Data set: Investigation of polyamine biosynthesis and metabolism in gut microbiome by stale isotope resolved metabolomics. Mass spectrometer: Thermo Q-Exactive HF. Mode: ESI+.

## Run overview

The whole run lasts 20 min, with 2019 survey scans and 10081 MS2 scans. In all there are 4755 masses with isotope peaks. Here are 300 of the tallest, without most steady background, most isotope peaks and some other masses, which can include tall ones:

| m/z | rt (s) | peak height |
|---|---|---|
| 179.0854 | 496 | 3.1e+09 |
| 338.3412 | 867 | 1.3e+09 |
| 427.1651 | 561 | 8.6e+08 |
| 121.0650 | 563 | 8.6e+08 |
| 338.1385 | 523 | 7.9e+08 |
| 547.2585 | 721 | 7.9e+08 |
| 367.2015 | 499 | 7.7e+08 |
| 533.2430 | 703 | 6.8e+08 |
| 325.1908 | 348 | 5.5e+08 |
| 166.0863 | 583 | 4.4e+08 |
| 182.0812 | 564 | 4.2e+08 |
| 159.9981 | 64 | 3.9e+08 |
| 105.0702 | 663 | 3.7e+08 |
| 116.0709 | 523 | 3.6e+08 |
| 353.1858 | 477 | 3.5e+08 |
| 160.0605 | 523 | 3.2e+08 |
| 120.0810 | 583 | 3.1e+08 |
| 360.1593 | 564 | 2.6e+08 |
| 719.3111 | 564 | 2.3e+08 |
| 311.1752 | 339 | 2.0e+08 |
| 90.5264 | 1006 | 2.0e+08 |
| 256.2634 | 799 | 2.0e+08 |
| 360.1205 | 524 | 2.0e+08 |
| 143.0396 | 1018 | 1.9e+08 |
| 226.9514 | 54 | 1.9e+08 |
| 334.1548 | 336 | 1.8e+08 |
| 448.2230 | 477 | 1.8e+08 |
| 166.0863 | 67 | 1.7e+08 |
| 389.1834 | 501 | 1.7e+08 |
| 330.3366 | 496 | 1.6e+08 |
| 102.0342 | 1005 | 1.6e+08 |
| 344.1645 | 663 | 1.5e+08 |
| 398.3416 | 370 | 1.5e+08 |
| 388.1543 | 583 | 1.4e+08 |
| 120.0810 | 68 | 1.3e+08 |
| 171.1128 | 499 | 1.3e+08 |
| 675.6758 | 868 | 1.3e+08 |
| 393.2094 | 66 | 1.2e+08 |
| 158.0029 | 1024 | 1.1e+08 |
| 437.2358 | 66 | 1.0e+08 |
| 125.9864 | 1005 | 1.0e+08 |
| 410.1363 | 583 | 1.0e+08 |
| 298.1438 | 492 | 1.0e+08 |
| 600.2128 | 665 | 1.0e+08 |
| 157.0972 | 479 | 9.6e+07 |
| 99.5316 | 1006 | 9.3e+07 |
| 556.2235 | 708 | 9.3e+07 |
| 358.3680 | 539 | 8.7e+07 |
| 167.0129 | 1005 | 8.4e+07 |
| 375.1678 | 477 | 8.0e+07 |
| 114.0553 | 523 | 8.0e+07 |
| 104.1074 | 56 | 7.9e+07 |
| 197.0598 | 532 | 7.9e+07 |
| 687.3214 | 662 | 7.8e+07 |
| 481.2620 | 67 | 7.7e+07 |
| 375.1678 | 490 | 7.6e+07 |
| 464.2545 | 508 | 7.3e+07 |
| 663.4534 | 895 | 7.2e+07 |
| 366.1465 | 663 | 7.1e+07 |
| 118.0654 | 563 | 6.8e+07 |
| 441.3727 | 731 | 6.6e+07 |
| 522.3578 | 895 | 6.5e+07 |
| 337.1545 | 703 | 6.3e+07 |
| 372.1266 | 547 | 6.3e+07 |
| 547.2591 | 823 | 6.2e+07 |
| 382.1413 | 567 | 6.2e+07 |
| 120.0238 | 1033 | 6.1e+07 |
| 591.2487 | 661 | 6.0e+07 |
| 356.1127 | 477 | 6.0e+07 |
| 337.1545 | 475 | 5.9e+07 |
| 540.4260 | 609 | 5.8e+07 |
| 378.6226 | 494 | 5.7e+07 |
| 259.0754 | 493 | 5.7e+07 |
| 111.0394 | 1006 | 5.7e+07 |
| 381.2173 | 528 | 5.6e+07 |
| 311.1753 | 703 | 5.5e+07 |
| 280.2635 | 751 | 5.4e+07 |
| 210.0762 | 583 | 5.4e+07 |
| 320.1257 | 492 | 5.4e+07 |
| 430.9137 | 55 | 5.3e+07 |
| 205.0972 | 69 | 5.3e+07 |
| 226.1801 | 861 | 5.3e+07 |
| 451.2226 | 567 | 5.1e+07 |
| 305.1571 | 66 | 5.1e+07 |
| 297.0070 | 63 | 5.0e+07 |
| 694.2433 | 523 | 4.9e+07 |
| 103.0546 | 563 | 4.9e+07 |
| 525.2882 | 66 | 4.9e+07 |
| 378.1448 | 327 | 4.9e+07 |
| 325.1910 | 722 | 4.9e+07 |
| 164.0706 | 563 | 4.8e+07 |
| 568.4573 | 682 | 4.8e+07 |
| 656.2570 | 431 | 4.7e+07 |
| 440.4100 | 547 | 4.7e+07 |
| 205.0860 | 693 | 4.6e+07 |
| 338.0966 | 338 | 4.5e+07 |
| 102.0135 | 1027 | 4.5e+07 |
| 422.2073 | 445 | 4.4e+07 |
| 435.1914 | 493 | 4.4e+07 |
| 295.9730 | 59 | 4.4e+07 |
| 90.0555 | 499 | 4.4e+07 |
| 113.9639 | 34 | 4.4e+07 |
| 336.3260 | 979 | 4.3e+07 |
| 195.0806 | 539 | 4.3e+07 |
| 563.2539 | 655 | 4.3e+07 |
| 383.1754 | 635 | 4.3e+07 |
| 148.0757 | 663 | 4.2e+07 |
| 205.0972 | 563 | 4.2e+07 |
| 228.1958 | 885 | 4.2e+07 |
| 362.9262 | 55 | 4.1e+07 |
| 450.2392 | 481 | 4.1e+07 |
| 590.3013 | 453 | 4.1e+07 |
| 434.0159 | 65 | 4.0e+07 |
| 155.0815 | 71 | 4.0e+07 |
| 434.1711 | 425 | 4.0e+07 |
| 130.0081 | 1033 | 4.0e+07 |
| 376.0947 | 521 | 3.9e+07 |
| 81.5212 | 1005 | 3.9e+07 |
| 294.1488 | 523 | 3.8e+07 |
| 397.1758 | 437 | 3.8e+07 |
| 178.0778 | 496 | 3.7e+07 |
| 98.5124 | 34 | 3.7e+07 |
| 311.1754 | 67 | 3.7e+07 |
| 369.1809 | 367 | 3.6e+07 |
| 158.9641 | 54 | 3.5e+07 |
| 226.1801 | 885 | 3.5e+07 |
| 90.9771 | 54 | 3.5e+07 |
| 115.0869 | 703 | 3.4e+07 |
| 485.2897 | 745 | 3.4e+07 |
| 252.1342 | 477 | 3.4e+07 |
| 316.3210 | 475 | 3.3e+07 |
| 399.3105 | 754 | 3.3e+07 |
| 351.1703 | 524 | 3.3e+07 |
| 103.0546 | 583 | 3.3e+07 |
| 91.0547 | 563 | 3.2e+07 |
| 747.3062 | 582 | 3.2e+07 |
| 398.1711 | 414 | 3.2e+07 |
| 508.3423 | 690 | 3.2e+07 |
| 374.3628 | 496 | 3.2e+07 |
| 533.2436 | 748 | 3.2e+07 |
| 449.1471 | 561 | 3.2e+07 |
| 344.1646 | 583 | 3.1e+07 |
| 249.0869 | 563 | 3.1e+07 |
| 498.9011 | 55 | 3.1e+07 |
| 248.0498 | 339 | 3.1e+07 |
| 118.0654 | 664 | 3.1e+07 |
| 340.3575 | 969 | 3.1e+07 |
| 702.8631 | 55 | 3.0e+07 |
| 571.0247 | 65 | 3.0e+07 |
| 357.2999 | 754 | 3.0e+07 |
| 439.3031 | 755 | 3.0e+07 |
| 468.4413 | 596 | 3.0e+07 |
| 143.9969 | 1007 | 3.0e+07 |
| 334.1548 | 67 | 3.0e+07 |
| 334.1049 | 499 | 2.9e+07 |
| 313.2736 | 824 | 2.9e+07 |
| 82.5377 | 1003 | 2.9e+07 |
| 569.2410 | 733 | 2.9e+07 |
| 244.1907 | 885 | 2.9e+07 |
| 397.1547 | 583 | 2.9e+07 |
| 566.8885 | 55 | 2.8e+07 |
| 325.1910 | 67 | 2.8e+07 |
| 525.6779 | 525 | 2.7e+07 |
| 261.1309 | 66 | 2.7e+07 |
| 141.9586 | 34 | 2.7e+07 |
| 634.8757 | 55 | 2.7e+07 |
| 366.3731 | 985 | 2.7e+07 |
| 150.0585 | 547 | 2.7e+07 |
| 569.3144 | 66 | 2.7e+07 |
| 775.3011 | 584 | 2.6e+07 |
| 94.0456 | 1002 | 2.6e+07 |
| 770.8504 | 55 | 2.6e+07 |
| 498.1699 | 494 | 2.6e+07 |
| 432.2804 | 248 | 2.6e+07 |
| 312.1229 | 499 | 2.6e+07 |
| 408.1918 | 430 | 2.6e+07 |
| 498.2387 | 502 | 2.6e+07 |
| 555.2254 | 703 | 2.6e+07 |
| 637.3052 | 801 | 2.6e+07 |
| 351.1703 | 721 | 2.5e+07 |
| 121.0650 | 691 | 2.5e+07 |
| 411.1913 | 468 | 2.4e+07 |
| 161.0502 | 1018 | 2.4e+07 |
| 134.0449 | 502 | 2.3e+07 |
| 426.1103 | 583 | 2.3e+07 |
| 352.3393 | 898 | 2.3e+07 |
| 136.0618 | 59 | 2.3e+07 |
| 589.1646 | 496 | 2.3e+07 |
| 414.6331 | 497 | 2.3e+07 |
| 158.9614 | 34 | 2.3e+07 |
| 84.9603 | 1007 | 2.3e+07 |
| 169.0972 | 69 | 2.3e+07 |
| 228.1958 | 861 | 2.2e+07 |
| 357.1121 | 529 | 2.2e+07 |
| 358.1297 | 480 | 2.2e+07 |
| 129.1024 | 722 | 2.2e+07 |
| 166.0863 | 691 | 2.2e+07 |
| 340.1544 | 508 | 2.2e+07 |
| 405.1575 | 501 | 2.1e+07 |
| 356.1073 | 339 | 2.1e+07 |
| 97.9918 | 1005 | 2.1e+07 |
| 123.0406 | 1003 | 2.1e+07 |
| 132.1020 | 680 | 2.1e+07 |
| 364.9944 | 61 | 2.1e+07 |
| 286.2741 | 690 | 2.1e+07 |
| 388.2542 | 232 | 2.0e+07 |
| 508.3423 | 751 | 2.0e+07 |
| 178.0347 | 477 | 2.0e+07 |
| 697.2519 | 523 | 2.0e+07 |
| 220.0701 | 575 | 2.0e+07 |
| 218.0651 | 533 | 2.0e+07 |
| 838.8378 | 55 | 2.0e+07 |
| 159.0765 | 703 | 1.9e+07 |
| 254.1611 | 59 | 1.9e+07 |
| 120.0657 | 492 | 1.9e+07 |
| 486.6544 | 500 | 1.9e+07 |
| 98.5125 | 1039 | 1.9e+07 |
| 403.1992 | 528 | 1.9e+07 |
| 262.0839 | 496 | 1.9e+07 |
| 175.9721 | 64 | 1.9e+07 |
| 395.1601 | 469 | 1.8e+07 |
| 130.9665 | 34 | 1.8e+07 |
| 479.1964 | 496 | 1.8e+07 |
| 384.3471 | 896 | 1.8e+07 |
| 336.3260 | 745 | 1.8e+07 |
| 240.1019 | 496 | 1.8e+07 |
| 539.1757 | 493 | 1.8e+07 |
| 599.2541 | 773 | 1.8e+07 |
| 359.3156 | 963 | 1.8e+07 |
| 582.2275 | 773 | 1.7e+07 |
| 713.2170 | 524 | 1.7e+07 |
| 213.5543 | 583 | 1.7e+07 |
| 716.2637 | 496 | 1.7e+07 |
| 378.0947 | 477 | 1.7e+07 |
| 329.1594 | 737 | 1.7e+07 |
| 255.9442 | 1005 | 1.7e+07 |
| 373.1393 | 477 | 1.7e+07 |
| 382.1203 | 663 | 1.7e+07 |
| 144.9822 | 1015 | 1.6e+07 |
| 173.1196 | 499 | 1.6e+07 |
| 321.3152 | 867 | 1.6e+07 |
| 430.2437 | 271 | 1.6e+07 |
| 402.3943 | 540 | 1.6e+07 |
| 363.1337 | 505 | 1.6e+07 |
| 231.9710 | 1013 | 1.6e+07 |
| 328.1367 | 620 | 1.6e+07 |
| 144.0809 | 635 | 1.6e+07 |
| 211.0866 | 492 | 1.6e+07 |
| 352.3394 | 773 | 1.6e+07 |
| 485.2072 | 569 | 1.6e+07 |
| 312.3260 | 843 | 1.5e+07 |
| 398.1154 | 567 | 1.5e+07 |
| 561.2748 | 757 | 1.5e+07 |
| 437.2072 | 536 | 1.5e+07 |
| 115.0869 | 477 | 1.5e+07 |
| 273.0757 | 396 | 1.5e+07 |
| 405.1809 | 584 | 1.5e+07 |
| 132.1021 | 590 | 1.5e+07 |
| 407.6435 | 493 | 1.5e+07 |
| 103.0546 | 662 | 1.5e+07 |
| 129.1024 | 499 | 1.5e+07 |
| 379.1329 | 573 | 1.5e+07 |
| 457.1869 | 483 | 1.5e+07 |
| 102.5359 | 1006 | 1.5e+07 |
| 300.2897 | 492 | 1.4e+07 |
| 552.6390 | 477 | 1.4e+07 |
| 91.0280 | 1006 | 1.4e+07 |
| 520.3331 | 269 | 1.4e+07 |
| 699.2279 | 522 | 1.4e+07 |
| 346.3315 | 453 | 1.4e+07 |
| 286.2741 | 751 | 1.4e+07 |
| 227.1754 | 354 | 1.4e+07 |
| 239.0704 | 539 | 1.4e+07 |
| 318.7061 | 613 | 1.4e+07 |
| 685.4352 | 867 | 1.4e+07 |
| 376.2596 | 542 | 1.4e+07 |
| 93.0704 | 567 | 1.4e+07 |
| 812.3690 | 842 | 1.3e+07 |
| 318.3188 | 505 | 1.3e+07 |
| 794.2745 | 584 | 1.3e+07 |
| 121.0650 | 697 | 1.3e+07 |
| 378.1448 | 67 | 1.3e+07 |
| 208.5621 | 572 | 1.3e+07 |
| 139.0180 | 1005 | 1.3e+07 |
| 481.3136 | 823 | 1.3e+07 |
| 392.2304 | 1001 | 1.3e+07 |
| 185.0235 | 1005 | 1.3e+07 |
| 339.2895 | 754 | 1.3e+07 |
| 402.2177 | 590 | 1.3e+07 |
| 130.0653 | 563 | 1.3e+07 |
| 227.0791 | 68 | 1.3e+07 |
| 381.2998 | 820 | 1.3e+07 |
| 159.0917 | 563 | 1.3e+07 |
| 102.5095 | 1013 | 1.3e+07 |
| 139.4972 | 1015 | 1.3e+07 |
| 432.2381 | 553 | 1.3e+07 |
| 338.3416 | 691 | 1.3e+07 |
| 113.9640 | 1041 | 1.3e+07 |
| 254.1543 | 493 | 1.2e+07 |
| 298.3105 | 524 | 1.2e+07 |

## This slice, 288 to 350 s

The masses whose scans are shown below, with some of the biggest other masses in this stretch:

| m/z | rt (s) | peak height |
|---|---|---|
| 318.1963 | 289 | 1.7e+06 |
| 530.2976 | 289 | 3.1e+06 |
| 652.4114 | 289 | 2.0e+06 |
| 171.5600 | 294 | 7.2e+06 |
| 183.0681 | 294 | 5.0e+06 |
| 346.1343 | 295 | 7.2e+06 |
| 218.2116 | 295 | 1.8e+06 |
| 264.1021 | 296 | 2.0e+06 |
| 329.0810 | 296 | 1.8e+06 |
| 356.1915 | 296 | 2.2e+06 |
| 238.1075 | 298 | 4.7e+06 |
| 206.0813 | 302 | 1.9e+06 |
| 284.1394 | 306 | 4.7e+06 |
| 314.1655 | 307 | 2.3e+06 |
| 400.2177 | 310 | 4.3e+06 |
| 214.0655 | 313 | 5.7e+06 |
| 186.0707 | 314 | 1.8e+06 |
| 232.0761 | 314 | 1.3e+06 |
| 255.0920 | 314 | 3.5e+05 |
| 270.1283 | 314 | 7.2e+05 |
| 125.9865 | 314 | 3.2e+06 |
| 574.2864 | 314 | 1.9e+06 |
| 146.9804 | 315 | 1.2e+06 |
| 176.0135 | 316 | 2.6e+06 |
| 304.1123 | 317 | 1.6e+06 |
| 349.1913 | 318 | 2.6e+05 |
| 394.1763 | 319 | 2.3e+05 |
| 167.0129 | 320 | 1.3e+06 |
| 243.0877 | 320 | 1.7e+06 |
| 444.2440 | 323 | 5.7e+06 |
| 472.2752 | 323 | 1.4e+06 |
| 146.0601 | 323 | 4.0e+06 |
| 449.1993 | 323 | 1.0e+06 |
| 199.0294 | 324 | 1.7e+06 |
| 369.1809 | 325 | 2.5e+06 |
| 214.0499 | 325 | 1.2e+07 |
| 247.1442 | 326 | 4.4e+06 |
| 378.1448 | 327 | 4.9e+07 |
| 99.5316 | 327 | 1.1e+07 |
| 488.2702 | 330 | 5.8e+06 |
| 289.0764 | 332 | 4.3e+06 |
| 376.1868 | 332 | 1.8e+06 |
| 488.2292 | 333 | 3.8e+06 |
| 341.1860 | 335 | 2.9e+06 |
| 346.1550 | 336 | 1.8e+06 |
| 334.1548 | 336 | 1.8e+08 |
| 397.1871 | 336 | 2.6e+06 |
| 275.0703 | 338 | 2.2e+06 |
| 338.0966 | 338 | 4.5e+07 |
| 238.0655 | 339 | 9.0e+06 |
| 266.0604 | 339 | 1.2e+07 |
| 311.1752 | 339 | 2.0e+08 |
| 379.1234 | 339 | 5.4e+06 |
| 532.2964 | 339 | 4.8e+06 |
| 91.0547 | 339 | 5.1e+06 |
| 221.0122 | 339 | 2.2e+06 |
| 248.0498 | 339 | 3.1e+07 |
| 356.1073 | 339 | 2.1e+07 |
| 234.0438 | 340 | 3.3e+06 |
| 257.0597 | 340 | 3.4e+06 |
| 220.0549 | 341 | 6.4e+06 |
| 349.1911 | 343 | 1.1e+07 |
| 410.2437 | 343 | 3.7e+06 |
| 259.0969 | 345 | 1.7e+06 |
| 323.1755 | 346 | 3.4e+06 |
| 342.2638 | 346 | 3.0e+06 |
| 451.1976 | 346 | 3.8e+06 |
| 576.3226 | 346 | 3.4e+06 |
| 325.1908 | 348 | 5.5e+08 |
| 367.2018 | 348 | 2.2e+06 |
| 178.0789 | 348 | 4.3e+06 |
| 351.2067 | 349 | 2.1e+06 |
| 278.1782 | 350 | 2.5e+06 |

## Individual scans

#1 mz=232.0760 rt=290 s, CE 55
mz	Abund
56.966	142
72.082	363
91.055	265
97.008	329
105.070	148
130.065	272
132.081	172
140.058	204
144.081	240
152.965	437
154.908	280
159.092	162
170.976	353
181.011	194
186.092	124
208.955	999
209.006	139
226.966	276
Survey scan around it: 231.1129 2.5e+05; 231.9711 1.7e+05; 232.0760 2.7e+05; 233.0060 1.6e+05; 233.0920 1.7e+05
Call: Low-mass fragments fit 159.092 C10H11N2+, 105.070 C8H9+, 91.055 C7H7+, 72.082 C4H10N+. Commonly read as 159.092 (tryptophan immonium), 91.055 (benzyl or tropylium), though other structures fit. Formula: undetermined. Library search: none.

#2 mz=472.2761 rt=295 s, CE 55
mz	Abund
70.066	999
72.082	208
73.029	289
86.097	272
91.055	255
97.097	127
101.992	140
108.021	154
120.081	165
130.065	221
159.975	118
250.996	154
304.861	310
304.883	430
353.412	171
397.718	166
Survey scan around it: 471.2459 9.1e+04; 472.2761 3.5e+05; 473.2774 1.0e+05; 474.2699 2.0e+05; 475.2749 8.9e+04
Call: Ion formula probably C21H38N5O7+. This spectrum alone may not be enough to confirm it.
Annotated peaks: 70.066 C4H8N+ | 72.082 C4H10N+ | 73.029 C3H5O2+ | 86.097 C5H12N+ | 91.055 C7H7+ | 108.021 C6H4O2+• | 120.081 C8H10N+ | 130.065 C9H8N+ | 159.975 C3N2O6+•

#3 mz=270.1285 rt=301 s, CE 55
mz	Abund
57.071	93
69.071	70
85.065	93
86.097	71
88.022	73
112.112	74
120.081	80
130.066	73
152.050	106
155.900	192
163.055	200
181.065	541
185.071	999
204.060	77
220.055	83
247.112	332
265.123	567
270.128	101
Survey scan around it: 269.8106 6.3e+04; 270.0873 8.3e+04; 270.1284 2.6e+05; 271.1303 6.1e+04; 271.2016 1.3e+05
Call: Likely calcium adduct ion: CaC14H20N3+.

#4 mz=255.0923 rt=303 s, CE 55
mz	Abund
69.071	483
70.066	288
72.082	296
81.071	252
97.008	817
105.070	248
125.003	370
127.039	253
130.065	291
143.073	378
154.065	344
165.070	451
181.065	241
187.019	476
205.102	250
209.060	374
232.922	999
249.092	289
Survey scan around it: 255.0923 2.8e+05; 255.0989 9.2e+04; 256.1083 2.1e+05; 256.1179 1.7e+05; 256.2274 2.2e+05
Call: Low-mass fragments fit 130.065 C9H8N+. Commonly read as 130.065 (indole methylene), though other structures fit. Formula: undetermined. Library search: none.

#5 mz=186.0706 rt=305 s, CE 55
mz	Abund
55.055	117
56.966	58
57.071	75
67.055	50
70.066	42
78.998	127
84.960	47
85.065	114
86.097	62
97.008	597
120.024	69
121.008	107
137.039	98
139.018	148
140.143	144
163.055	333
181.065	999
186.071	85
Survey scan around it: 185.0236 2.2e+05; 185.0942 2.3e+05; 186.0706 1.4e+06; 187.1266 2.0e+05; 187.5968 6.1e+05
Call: Low-mass fragments fit 86.097 C5H12N+, 85.065 C5H9O+. Formula: undetermined. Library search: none.

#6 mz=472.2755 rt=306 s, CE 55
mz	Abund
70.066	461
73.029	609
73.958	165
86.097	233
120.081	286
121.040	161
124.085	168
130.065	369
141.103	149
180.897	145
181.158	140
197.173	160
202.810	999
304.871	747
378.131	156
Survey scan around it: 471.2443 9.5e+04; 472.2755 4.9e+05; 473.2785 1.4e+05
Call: Low-mass fragments fit 141.103 C7H13N2O+, 130.065 C9H8N+, 120.081 C8H10N+, 86.097 C5H12N+, 73.029 C3H5O2+. Commonly read as 130.065 (indole methylene), 120.081 (phenylalanine immonium), 86.097 (leucine or isoleucine immonium), though other structures fit. Formula: undetermined. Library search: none.

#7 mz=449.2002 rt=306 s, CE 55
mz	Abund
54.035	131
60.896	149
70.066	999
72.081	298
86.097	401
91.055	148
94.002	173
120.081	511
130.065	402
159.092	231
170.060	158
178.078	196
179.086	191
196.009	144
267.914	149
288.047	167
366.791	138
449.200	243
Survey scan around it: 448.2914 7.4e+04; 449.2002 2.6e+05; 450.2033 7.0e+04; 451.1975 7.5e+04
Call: Low-mass fragments fit 159.092 C10H11N2+, 130.065 C9H8N+, 120.081 C8H10N+, 91.055 C7H7+, 86.097 C5H12N+, 72.081 C4H10N+. Commonly read as 159.092 (tryptophan immonium), 130.065 (indole methylene), 120.081 (phenylalanine immonium), though other structures fit. Formula: undetermined. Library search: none.

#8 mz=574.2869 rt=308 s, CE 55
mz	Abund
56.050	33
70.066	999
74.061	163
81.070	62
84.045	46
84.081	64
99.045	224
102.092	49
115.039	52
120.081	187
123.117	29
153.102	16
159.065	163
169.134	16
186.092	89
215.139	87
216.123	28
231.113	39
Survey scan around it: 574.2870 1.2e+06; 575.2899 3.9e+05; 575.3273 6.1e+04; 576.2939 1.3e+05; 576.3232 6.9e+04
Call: Ion formula probably C27H44NO12+. A better scan would help confirm this.
Annotated peaks: 81.070 C6H9+ | 99.045 C5H7O2+ | 115.039 C5H7O3+ | 159.065 C7H11O4+ | 186.092 C12H12NO+

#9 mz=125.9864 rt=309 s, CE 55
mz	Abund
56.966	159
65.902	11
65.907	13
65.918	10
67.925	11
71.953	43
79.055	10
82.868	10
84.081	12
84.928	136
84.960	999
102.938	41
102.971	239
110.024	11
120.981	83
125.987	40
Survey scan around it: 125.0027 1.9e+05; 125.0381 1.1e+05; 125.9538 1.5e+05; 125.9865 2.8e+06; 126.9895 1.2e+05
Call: Likely calcium adduct ion: CaC3H4NO2+.

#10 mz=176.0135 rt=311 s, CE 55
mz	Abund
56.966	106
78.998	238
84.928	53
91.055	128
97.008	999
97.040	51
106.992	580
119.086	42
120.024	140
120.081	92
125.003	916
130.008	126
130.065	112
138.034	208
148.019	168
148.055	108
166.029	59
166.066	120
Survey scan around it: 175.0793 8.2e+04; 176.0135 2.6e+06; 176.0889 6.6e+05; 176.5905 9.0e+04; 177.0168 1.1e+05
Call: Losses from the precursor: CO to 148.019, CH2O2 to 130.008. Low-mass fragments fit 97.040 C4H5N2O+. Formula: undetermined. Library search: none.

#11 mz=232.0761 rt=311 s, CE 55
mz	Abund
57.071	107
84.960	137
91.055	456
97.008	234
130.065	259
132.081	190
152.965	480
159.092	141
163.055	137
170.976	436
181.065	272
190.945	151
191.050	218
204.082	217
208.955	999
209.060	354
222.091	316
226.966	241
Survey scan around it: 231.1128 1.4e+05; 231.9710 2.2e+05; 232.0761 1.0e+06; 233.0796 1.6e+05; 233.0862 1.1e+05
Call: Losses from the precursor: CO to 204.082. Low-mass fragments fit 159.092 C10H11N2+, 91.055 C7H7+. Commonly read as 91.055 (benzyl or tropylium), though other structures fit. Formula: undetermined. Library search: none.

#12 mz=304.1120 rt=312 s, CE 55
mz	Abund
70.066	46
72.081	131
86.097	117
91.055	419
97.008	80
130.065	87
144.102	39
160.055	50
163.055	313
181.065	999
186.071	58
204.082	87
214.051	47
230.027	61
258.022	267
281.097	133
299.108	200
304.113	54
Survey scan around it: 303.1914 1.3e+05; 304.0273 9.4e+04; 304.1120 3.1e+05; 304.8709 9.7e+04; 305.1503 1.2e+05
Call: Low-mass fragments fit 130.065 C9H8N+, 91.055 C7H7+, 86.097 C5H12N+, 72.081 C4H10N+. Commonly read as 91.055 (benzyl or tropylium), though other structures fit. Candidate ion formulas, none certain: C15H18N3O2S+, score 0.13. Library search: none.

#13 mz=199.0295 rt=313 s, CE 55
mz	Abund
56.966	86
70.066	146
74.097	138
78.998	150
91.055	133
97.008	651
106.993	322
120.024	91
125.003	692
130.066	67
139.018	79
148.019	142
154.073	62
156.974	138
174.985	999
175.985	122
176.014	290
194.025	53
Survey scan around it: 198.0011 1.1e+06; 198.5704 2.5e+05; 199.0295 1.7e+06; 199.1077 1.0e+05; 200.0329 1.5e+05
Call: Formula: undetermined. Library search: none.

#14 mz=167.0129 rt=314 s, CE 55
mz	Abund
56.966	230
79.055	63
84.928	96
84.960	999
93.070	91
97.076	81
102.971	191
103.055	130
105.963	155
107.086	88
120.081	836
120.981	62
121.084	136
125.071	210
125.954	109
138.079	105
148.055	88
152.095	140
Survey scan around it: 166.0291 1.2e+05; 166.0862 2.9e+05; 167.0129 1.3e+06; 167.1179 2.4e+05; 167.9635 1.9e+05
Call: Formula: undetermined. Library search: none.

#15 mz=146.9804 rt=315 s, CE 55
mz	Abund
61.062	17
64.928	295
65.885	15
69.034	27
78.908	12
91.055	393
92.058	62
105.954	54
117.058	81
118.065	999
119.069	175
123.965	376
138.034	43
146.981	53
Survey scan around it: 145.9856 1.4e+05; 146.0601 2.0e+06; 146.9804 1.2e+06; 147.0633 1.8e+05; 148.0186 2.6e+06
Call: Formula: undetermined. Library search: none.

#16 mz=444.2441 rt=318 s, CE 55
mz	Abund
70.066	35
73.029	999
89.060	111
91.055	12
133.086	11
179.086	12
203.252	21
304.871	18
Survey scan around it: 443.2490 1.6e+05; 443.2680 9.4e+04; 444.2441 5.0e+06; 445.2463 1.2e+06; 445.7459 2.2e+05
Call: Ion C18H38NO11+, likely [M+NH4]+ of C18H34O11; structure open.
Annotated peaks: 73.029 C3H5O2+ | 89.060 C4H9O2+
Chance of each structure for C18H34O11 [M+NH4]+: 0.15 O=C(O)CCOCCOCCOCCOCCOCCOCCOCCC(=O)O | 0.14 O=COCCOCCOCCOCCOCCOCCOCCOCCOC=O (in silico) | 0.71 none of these

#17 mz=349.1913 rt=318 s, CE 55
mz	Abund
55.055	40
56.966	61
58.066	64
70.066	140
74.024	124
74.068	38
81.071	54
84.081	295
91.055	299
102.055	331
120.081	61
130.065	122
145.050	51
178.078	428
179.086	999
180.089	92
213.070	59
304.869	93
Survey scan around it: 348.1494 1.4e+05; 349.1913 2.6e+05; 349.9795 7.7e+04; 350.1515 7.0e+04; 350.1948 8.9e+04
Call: Candidate ion formulas, none certain: C22H25N2O2+, score 0.91. Top candidate: [M+H]+ of C22H24N2O2. Assuming C22H25N2O2+: assigned ions: 179.086 C14H11+, 130.065 C9H8N+, 120.081 C8H10N+, 102.055 C4H8NO2+, 91.055 C7H7+, 84.081 C5H10N+, 81.071 C6H9+, 74.024 C2H4NO2+, 70.066 C4H8N+, 58.066 C3H8N+, 55.055 C4H7+. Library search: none. The spectrum may be mixed.

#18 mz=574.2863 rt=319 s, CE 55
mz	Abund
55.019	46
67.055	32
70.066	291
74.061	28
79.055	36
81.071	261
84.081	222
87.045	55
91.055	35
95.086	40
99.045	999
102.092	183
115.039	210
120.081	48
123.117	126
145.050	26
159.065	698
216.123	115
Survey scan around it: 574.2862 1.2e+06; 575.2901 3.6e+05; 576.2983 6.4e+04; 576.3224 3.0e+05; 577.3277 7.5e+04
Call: Ion formula probably C27H44NO12+.
Annotated peaks: 55.019 C3H3O+ | 81.071 C6H9+ | 87.045 C4H7O2+ | 95.086 C7H11+ | 99.045 C5H7O2+ | 115.039 C5H7O3+ | 123.117 C9H15+ | 159.065 C7H11O4+ | 216.123 C10H18NO4+

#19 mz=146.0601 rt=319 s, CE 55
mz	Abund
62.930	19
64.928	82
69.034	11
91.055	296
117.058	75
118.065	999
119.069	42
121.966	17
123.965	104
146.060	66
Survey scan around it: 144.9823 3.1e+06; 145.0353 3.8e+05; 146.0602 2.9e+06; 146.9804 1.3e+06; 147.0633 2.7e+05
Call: The ion is C9H8NO+.
Annotated peaks: 91.055 C7H7+ (loss of C2HNO) | 118.065 C8H8N+ (loss of CO) | 146.060 C9H8NO+ (precursor)

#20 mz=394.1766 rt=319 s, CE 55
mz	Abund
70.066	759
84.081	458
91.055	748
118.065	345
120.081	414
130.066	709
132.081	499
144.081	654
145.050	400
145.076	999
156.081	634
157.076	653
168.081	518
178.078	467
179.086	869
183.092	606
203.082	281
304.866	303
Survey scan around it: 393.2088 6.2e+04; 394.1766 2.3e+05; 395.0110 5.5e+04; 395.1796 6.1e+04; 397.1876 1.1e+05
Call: Low-mass fragments fit 157.076 C10H9N2+, 156.081 C11H10N+, 145.076 C9H9N2+, 145.050 C6H9O4+, 144.081 C10H10N+, 132.081 C9H10N+, 130.066 C9H8N+, 120.081 C8H10N+, 118.065 C8H8N+, 91.055 C7H7+, 84.081 C5H10N+. Commonly read as 130.066 (indole methylene), 120.081 (phenylalanine immonium), 91.055 (benzyl or tropylium), though other structures fit. Formula: undetermined. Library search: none.

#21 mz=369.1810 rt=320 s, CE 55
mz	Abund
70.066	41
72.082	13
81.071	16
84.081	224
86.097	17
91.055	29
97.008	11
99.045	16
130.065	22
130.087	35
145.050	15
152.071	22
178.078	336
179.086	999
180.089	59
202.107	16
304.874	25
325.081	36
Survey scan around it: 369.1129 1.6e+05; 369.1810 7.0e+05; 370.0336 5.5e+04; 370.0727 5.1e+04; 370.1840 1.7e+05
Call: Ion C21H25N2O4+, likely [M+H]+ of C21H24N2O4; structure open.
Annotated peaks: 70.066 C4H8N+ | 84.081 C5H10N+ | 178.078 C14H10+• | 179.086 C14H11+

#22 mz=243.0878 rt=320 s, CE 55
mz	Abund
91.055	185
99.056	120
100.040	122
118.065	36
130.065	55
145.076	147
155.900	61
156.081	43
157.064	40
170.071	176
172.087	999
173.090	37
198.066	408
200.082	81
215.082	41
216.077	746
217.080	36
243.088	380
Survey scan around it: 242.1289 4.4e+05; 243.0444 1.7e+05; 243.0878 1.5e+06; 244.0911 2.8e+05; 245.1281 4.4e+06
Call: [M+H]+ of C12H10N4O2: lumichrome, Cc1cc2nc3[nH]c(=O)[nH]c(=O)c3nc2cc1C.
Annotated peaks: 91.055 C7H7+ | 99.056 C4H7N2O+ | 100.040 C4H6NO2+ | 130.065 C9H8N+ | 145.076 C9H9N2+ (loss of C3H2N2O2) | 156.081 C11H10N+ (loss of CHN3O2) | 170.071 C10H8N3+ (loss of C2H3NO2) | 172.087 C10H10N3+ (loss of C2HNO2) | 198.066 C11H8N3O+ (loss of CH3NO) | 200.082 C11H10N3O+ (loss of HNCO) | 216.077 C11H10N3O2+ (loss of HCN) | 243.088 C12H11N4O2+ (precursor)
Chance of each structure for C12H10N4O2 [M+H]+: 0.90 lumichrome, Cc1cc2nc3[nH]c(=O)[nH]c(=O)c3nc2cc1C | 0.10 none of these

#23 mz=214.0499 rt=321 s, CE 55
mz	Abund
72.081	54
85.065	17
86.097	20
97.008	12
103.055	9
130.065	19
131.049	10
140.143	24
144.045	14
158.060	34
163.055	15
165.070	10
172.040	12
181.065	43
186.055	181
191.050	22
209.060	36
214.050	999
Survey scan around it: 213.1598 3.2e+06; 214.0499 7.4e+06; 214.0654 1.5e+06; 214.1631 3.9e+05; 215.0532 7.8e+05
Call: [M+H]+ of C12H7NO3; best candidate, uncertain: Resorufin, O=c1ccc2nc3ccc(O)cc3oc-2c1.
Annotated peaks: 130.065 C9H8N+ (loss of C3O3) | 131.049 C9H7O+ (loss of C3HNO2) | 144.045 C9H6NO+ (loss of C3H2O2) | 158.060 C10H8NO+ (loss of C2O2) | 172.040 C10H6NO2+ (loss of C2H2O) | 186.055 C11H8NO2+ (loss of CO) | 214.050 C12H8NO3+ (precursor)
Chance of each structure for C12H7NO3 [M+H]+: 0.60 Resorufin, O=c1ccc2nc3ccc(O)cc3oc-2c1 | 0.04 9-hydroxyphenoxazin-3-one, O=c1ccc2nc3c(O)cccc3oc-2c1 | 0.04 O=c1cc2oc3ccccc3nc-2cc1O (in silico) | 0.32 none of these

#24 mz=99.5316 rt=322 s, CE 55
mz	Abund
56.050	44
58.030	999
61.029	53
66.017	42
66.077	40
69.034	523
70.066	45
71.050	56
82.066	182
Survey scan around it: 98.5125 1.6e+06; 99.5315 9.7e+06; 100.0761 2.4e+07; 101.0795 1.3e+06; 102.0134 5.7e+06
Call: Formula: undetermined. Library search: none. The spectrum may be mixed.

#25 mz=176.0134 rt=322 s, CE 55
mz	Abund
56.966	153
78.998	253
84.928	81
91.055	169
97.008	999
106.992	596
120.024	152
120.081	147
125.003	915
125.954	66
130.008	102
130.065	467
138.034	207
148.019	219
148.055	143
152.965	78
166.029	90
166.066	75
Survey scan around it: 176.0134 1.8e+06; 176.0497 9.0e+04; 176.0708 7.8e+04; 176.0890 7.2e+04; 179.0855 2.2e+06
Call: Ion formula probably C12H2NO+. Possibly formed in the source. Much of the strong signal is not assigned to this ion.

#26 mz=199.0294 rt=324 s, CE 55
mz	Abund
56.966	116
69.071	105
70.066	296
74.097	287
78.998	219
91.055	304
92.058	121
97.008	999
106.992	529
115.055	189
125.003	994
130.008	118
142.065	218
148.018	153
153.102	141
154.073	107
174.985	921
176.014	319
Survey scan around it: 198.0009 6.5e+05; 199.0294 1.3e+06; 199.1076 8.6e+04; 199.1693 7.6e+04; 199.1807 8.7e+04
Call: Low-mass fragments fit 91.055 C7H7+. Commonly read as 91.055 (benzyl or tropylium), though other structures fit. Formula: undetermined. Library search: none.

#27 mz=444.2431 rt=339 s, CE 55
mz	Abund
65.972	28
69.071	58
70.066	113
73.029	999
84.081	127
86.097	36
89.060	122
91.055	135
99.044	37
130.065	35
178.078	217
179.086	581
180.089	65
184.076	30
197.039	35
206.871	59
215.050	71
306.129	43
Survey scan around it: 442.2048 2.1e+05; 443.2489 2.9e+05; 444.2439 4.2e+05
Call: Ion C18H38NO11+, likely [M+NH4]+ of C18H34O11; structure open. Class: Carboxylic acids and derivatives. A better scan would help confirm this.
Annotated peaks: 69.071 C5H9+ | 73.029 C3H5O2+ | 89.060 C4H9O2+ | 91.055 C7H7+ | 178.078 C14H10+• | 179.086 C14H11+
Chance of each structure for C18H34O11 [M+NH4]+: 0.11 O=C(O)CCOCCOCCOCCOCCOCCOCCOCCC(=O)O | 0.10 O=COCCOCCOCCOCCOCCOCCOCCOCCOC=O (in silico) | 0.79 none of these

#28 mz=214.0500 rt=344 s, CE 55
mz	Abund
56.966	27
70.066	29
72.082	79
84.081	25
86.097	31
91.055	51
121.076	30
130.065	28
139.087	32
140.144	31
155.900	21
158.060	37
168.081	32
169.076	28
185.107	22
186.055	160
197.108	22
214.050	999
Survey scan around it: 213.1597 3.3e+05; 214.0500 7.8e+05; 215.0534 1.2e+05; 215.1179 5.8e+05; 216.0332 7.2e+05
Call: Ion C12H8NO3+, likely [M+H]+ of C12H7NO3; structure open.

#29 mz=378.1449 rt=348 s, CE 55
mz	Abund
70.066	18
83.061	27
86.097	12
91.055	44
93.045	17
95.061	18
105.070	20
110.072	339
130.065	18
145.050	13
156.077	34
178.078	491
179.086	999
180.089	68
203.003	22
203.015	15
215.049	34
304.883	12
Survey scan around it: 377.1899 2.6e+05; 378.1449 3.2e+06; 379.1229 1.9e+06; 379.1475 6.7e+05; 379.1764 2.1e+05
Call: Ion C21H20N3O4+, likely [M+H]+ of C21H19N3O4; structure open.
Annotated peaks: 91.055 C7H7+ | 110.072 C5H8N3+ | 178.078 C14H10+• | 179.086 C14H11+
Chance of each structure for C21H19N3O4 [M+H]+: 0.55 O=C(NC(Cc1cnc[nH]1)C(=O)O)OCC1c2ccccc2-c2ccccc21 | 0.04 NC(Cc1cnc[nH]1)(C(=O)O)C(=O)OCC1c2ccccc2-c2ccccc21 | 0.04 O=C(NC(Cc1ccn[nH]1)C(=O)O)OCC1c2ccccc2-c2ccccc21 | 0.03 O=C(NC(Cn1cccn1)C(=O)O)OCC1c2ccccc2-c2ccccc21 | 0.34 none of these

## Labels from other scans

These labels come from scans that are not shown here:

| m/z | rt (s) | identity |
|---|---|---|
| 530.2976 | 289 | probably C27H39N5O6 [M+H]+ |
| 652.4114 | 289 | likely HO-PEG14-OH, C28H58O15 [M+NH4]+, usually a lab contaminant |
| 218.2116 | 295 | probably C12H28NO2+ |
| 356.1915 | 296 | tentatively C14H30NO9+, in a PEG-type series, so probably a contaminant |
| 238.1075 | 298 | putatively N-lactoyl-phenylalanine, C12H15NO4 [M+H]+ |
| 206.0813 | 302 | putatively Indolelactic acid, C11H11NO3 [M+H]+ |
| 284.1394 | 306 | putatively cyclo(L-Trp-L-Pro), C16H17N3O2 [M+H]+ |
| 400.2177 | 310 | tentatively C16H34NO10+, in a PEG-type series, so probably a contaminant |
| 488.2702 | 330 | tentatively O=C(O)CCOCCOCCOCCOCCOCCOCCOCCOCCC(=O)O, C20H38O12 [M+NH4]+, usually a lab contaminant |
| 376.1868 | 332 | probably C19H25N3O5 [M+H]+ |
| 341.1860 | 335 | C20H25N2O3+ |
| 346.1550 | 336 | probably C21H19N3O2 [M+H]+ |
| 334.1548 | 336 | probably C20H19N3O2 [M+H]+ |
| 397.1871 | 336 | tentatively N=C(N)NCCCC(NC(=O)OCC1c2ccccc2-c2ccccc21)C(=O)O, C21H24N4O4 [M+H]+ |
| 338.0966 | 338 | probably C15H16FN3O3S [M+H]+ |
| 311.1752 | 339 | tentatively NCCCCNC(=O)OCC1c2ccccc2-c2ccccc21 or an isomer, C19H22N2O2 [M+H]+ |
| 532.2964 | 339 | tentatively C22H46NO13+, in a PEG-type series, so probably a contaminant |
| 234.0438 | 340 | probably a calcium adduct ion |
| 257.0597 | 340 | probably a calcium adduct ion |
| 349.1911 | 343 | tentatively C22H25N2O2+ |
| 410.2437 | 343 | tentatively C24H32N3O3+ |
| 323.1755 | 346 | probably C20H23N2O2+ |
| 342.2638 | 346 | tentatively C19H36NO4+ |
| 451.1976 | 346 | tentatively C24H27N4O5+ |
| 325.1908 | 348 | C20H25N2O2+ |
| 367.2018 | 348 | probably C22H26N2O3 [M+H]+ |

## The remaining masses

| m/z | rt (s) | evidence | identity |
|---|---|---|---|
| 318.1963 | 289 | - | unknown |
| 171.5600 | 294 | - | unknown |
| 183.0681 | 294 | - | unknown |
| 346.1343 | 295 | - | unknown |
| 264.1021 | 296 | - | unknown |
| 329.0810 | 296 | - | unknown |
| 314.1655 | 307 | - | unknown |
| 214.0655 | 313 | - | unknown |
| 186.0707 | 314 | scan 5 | unknown |
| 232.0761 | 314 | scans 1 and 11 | unknown |
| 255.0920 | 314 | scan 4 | unknown |
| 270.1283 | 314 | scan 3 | probably a calcium adduct ion |
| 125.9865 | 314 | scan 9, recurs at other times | probably a calcium adduct ion (perhaps background, or a peak's tail) |
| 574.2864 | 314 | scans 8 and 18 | tentatively C27H44NO12+ |
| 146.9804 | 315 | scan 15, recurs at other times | unknown (perhaps background, or a peak's tail) |
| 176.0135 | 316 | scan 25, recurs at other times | tentatively C12H2NO+ (the spectrum may be mixed) (perhaps background, or a peak's tail) |
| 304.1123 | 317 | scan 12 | unknown |
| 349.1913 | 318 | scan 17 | unknown |
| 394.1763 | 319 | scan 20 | unknown |
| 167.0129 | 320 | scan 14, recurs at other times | unknown (perhaps background, or a peak's tail) |
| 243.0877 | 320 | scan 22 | lumichrome, C12H10N4O2 [M+H]+ |
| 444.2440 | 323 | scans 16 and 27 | probably C18H34O11 [M+NH4]+, in a PEG-type series, so probably a contaminant |
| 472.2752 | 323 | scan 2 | tentatively C21H38N5O7+ |
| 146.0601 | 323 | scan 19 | C9H8NO+ |
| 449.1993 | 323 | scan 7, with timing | probably [M+Na]+ of the molecule that gives 444.2440 (C18H34O11), in a PEG-type series, so probably a contaminant |
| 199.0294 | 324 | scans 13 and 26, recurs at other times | unknown (perhaps background, or a peak's tail) |
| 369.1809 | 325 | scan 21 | probably C21H24N2O4 [M+H]+ |
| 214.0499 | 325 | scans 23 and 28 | tentatively Resorufin, C12H7NO3 [M+H]+, usually a lab contaminant |
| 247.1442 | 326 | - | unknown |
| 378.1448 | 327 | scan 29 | probably C21H19N3O4 [M+H]+ |
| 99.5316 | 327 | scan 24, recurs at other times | unknown (perhaps background, or a peak's tail) |
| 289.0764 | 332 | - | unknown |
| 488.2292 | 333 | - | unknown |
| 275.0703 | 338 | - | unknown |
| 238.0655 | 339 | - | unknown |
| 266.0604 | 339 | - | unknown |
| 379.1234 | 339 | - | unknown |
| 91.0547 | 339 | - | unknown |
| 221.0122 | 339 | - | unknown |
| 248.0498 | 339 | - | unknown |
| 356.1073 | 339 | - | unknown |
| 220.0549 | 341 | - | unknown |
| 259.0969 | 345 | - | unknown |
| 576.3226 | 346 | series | probably an ethoxylated polymer, one of a series 44.026 Da apart in neutral mass |
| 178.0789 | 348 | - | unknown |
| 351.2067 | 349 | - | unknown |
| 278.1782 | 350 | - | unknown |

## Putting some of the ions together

- At 323 s, 2 masses probably come from one molecule, C18H34O11, in a PEG-type series, so probably a contaminant: 444.2440 [M+NH4]+ and 449.1993 [M+Na]+.